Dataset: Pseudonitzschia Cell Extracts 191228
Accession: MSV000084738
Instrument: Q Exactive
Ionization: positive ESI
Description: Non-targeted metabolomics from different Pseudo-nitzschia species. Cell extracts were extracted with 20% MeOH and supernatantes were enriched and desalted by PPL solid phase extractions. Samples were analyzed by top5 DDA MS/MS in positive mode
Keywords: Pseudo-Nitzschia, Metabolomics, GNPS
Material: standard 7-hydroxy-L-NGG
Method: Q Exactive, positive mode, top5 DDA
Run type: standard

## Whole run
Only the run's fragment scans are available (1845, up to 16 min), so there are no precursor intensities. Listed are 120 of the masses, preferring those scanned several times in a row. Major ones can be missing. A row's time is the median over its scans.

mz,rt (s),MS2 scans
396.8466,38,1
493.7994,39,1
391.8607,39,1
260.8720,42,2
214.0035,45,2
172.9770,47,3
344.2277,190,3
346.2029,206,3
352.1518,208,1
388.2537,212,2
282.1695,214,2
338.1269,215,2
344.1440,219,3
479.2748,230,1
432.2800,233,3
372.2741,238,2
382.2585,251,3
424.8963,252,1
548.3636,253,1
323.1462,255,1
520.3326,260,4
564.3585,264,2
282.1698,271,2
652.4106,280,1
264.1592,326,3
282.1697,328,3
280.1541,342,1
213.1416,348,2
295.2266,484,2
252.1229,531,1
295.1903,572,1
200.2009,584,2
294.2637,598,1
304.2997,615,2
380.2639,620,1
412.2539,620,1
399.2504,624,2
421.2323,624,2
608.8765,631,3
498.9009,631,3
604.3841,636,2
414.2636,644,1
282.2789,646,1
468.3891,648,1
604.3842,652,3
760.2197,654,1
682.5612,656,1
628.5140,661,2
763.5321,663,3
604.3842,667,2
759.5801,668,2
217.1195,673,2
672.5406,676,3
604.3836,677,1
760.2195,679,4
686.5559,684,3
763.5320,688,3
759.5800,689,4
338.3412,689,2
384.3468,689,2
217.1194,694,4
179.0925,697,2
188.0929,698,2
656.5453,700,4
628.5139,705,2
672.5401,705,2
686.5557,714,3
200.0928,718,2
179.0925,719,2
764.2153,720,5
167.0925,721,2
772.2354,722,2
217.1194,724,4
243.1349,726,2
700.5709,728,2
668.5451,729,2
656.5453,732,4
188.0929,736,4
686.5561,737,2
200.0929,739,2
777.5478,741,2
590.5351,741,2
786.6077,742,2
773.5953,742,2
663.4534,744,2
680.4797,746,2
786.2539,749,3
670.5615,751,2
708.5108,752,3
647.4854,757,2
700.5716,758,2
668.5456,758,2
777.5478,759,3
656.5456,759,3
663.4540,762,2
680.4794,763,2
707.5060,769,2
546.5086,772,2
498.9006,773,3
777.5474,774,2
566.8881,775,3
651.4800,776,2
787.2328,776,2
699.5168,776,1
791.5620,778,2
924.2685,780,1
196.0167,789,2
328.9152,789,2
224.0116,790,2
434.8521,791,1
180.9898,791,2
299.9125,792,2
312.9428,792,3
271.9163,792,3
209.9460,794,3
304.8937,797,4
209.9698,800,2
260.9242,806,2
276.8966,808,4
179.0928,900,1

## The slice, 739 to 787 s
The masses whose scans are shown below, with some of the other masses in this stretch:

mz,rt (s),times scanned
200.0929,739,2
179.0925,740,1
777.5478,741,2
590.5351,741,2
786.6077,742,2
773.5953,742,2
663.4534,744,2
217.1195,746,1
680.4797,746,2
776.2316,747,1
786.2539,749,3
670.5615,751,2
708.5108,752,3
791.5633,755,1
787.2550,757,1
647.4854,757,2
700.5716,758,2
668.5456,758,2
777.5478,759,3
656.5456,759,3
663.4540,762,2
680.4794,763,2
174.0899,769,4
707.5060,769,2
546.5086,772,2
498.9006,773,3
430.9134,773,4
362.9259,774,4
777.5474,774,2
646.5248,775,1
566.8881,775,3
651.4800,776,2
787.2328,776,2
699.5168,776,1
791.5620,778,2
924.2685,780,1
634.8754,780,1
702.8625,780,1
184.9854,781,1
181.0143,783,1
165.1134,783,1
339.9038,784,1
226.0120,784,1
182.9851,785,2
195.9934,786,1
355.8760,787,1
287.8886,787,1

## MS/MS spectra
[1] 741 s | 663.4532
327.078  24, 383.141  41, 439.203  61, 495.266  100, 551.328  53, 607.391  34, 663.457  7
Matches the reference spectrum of Tris(2,4-di-tert-butylphenyl)phosphate. Formula C42H63O4P, ion [M+H]+, structure CC(C)(C)c1ccc(OP(=O)(Oc2ccc(C(C)(C)C)cc2C(C)(C)C)Oc2ccc(C(C)(C)C)cc2C(C)(C)C)c(C(C)(C)C)c1. Compound class: Organic acids and derivatives / Organic phosphoric acids and derivatives.
Peak formulas, by exact mass:
  663.457 = C42H64O4P+ (precursor)
  607.391 = C38H56O4P+ (loss of C4H8)
  551.328 = C34H48O4P+
  439.203 = C26H32O4P+

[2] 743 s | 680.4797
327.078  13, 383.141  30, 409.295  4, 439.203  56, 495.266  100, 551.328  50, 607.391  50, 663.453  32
Comes out with scan 1, and the two masses fit one molecule, C42H63O4P, as [M+H]+ there and [M+NH4]+ here. That would make the ion C42H67NO4P+.

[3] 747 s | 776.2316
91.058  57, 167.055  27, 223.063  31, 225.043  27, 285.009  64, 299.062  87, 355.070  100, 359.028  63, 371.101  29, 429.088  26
Likely siloxane background ion. (p = 0.95)

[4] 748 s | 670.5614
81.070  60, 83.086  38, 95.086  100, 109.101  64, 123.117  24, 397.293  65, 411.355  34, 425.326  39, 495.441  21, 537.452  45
Best ion formula, uncertain: C39H76NO7+.
Peak formulas, by exact mass:
  537.452 = C33H61O5+
  123.117 = C9H15+
  109.101 = C8H13+
  95.086 = C7H11+
  83.086 = C6H11+
  81.070 = C6H9+

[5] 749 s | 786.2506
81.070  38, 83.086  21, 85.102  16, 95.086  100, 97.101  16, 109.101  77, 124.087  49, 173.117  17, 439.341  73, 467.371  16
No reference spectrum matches. No formula scored well.

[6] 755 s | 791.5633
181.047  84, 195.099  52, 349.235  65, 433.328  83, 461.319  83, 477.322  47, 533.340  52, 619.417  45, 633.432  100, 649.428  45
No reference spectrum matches. No formula scored well.

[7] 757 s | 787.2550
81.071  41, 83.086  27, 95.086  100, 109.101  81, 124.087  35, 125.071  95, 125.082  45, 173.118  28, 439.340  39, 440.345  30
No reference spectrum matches. No formula scored well.

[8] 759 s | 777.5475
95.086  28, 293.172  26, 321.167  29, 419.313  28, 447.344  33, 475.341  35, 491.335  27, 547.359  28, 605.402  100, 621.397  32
Best ion formula, uncertain: C43H78NaO10+.

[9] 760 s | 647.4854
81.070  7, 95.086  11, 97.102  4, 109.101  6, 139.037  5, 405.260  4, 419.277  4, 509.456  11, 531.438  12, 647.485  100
Likely formula C37H68O7 ([M+Na]+, ion C37H68NaO7+). This ion alone may not settle the call. (p = 0.71).
Peak formulas, by exact mass:
  647.485 = C37H68NaO7+ (precursor)
  531.438 = C32H60NaO4+
  139.037 = C5H8NaO3+
  109.101 = C8H13+
  97.102 = C7H13+
  95.086 = C7H11+
  81.070 = C6H9+

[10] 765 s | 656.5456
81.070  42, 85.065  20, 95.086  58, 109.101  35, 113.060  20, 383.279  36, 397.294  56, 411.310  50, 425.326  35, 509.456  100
Best ion formula, uncertain: C38H74NO7+.
Peak formulas, by exact mass:
  509.456 = C32H61O4+
  425.326 = C25H45O5+
  113.060 = C6H9O2+
  109.101 = C8H13+
  95.086 = C7H11+
  85.065 = C5H9O+
  81.070 = C6H9+

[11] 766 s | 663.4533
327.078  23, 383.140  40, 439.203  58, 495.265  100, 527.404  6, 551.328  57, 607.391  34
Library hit: Tris(2,4-di-tert-butylphenyl)phosphate; C42H63O4P; [M+H]+; CC(C)(C)c1ccc(OP(=O)(Oc2ccc(C(C)(C)C)cc2C(C)(C)C)Oc2ccc(C(C)(C)C)cc2C(C)(C)C)c(C(C)(C)C)c1.
Peak formulas, by exact mass:
  551.328 = C34H48O4P+
  439.203 = C26H32O4P+

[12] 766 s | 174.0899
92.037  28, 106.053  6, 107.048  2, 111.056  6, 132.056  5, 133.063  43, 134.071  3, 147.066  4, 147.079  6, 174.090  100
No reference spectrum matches. No formula scored well. Precursor loses HCN to 147.079.

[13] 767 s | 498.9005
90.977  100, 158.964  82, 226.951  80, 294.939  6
Likely salt cluster ion. (p = 0.96)

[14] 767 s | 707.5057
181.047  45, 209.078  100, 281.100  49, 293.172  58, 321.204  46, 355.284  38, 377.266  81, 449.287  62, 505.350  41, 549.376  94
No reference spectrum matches. No formula scored well.

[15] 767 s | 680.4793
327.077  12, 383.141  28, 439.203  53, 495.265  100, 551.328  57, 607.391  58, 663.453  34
Appears at about the same time as scan 11, and the two masses fit one molecule, C42H63O4P, as [M+H]+ there and [M+NH4]+ here. So this ion is probably C42H67NO4P+.

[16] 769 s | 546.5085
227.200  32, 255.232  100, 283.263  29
Likely formula C32H64O5 ([M+NH4]+, ion C32H68NO5+). (p = 0.89). Likely class: Fatty Acyls.
Peak formulas, by exact mass:
  283.263 = C18H35O2+
  255.232 = C16H31O2+
  227.200 = C14H27O2+
Structure candidates for C32H64O5 [M+NH4]+, most likely first:
  2-[2-(2-tetradecoxyethoxy)ethoxy]ethyl dodecanoate, CCCCCCCCCCCCCCOCCOCCOCCOC(=O)CCCCCCCCCCC, p=0.11
  CCCCCCCCCCCCCC(=O)OCCOCCOCCOCCCCCCCCCCCC (in silico), p=0.08
  CCCCCCCCCCCCCCCCCCCCCCCCCC(=O)OCCOCCOCCO (in silico), p=0.04
  not listed, p=0.77

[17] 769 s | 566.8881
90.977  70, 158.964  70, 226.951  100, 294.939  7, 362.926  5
Likely salt cluster ion. (p = 0.80)

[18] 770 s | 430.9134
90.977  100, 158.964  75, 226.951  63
Likely salt cluster ion. (p = 0.84)

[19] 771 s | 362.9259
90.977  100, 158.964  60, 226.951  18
Likely salt cluster ion. (p = 0.80)

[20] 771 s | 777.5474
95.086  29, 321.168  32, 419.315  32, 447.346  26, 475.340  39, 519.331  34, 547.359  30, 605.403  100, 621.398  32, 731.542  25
Best ion formula, uncertain: C43H78NaO10+. (p = 0.50).
Peak formulas, by exact mass:
  621.398 = C33H58NaO9+
  605.403 = C33H58NaO8+
  519.331 = C28H48NaO7+
  475.340 = C27H48NaO5+
  447.346 = C26H48NaO4+
  419.315 = C24H44NaO4+
  321.168 = C16H26NaO5+
  95.086 = C7H11+

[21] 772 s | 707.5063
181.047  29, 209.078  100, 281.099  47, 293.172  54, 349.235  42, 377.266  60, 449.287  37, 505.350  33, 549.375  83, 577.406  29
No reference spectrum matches. No formula scored well.

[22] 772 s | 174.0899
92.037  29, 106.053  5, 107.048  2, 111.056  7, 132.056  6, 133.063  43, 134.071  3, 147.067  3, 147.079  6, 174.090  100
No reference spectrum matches. No formula scored well. Precursor loses HCN to 147.079.

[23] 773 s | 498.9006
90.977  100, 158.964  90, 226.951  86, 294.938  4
Likely salt cluster ion. (p = 0.96)

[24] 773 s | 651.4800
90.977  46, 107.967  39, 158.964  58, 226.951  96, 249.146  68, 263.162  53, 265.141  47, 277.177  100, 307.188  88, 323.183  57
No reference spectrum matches. No formula scored well.

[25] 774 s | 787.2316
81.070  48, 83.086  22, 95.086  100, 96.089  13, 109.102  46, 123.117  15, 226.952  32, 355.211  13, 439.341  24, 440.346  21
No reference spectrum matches. No formula scored well.

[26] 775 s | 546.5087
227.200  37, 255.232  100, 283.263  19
Likely formula C32H64O5 ([M+NH4]+, ion C32H68NO5+). (p = 0.89).
Peak formulas, by exact mass:
  283.263 = C18H35O2+
  255.232 = C16H31O2+
  227.200 = C14H27O2+
Structure candidates for C32H64O5 [M+NH4]+, most likely first:
  2-[2-(2-tetradecoxyethoxy)ethoxy]ethyl dodecanoate, CCCCCCCCCCCCCCOCCOCCOCCOC(=O)CCCCCCCCCCC, p=0.11
  CCCCCCCCCCCCCC(=O)OCCOCCOCCOCCCCCCCCCCCC (in silico), p=0.08
  CCCCCCCCCCCCCCCCCCCCCCCCCC(=O)OCCOCCOCCO (in silico), p=0.04
  not listed, p=0.77

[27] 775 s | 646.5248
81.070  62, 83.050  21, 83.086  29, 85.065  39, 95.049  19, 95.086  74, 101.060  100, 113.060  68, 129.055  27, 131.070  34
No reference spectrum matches. Candidate ion formulas, none certain: C36H72NO8+ 0.88. Under C36H72NO8+: fragment formulas: 131.070 C6H11O3+, 129.055 C6H9O3+, 113.060 C6H9O2+, 101.060 C5H9O2+, 95.086 C7H11+, 95.049 C6H7O+, 85.065 C5H9O+, 83.086 C6H11+, 83.050 C5H7O+, 81.070 C6H9+.

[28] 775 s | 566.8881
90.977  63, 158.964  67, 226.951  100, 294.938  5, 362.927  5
Likely salt cluster ion. (p = 0.80)

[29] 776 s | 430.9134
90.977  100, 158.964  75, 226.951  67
Likely salt cluster ion. (p = 0.84)

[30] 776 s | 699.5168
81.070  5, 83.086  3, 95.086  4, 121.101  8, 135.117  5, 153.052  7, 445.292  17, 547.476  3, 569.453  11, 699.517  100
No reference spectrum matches. No formula scored well.

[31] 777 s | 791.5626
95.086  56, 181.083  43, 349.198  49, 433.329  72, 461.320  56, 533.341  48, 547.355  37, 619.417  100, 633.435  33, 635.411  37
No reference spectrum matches. No formula scored well.

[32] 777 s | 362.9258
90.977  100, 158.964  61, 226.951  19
Likely salt cluster ion. (p = 0.80)

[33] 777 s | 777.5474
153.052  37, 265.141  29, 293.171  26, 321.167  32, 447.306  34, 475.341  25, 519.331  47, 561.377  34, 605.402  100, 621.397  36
Best ion formula, uncertain: C43H78NaO10+.

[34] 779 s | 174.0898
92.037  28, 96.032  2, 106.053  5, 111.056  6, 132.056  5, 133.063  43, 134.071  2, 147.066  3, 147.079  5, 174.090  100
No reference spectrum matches. No formula scored well. Precursor loses HCN to 147.079.

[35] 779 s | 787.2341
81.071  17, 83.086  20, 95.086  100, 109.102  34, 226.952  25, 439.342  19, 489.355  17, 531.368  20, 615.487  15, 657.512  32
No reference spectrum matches. No formula scored well.

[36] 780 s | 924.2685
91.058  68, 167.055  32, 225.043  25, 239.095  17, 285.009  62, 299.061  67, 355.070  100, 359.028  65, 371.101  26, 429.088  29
Likely siloxane background ion. (p = 0.95)

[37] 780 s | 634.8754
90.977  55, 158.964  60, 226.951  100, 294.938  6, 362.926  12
Likely salt cluster ion. (p = 0.80)

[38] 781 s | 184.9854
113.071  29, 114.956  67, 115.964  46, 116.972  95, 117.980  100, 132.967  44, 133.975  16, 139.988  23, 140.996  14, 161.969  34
Likely inorganic or metal-containing ion. (p = 0.80)

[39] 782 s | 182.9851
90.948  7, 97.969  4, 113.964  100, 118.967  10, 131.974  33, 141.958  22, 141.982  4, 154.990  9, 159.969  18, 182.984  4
Likely inorganic or metal-containing ion. (p = 0.80)

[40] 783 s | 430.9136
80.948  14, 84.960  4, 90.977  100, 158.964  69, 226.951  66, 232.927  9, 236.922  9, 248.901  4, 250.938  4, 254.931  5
Likely salt cluster ion. (p = 0.84)

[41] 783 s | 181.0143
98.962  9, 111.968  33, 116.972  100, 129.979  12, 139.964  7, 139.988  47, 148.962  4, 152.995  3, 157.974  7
Likely inorganic or metal-containing ion. (p = 0.80)

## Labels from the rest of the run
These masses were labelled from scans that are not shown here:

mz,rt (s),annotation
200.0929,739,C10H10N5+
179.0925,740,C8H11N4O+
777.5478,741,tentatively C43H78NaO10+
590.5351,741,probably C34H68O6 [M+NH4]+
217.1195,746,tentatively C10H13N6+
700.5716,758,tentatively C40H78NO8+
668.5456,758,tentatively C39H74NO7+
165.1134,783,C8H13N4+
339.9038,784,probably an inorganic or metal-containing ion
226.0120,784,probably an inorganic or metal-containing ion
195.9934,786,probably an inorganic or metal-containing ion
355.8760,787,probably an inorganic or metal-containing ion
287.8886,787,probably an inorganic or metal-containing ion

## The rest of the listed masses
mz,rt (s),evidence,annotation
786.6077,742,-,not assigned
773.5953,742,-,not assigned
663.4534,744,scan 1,"putatively Tris(2,4-di-tert-butylphenyl)phosphate, C42H63O4P [M+H]+, usually a lab contaminant"
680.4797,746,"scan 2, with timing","probably [M+NH4]+ of the molecule that gives 663.4534 (putatively Tris(2,4-di-tert-butylphenyl)phosphate), usually a lab contaminant"
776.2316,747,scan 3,probably a siloxane background ion
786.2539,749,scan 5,not assigned
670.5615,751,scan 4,tentatively C39H76NO7+
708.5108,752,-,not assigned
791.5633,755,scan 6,not assigned
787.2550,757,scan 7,not assigned
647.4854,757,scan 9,probably C37H68O7 [M+Na]+
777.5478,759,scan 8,tentatively C43H78NaO10+
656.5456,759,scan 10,tentatively C38H74NO7+
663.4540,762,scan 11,"putatively Tris(2,4-di-tert-butylphenyl)phosphate, C42H63O4P [M+H]+, usually a lab contaminant"
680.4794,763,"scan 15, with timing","probably [M+NH4]+ of the molecule that gives 663.4540 (putatively Tris(2,4-di-tert-butylphenyl)phosphate), usually a lab contaminant"
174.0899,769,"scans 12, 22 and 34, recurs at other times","not assigned (perhaps background, or a peak's tail)"
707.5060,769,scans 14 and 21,not assigned
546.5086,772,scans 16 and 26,probably C32H64O5 [M+NH4]+
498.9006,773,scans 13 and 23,probably a salt cluster ion
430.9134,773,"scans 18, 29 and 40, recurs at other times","probably a salt cluster ion (perhaps background, or a peak's tail)"
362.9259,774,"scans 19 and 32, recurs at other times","probably a salt cluster ion (perhaps background, or a peak's tail)"
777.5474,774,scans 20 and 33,tentatively C43H78NaO10+
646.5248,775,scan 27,not assigned
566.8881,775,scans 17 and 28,probably a salt cluster ion
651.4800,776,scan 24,not assigned
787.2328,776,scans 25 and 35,not assigned
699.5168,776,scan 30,not assigned
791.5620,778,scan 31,not assigned
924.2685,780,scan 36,probably a siloxane background ion
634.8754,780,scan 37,probably a salt cluster ion
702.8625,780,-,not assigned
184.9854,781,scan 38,probably an inorganic or metal-containing ion
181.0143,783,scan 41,probably an inorganic or metal-containing ion
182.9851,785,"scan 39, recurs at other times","probably an inorganic or metal-containing ion (perhaps background, or a peak's tail)"

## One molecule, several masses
- At 744 s, 2 masses probably come from one molecule, putatively Tris(2,4-di-tert-butylphenyl)phosphate (C42H63O4P), usually a lab contaminant: 663.4534 [M+H]+ and 680.4797 [M+NH4]+.
- At 762 s, 2 masses probably come from one molecule, putatively Tris(2,4-di-tert-butylphenyl)phosphate (C42H63O4P), usually a lab contaminant: 663.4540 [M+H]+ and 680.4794 [M+NH4]+.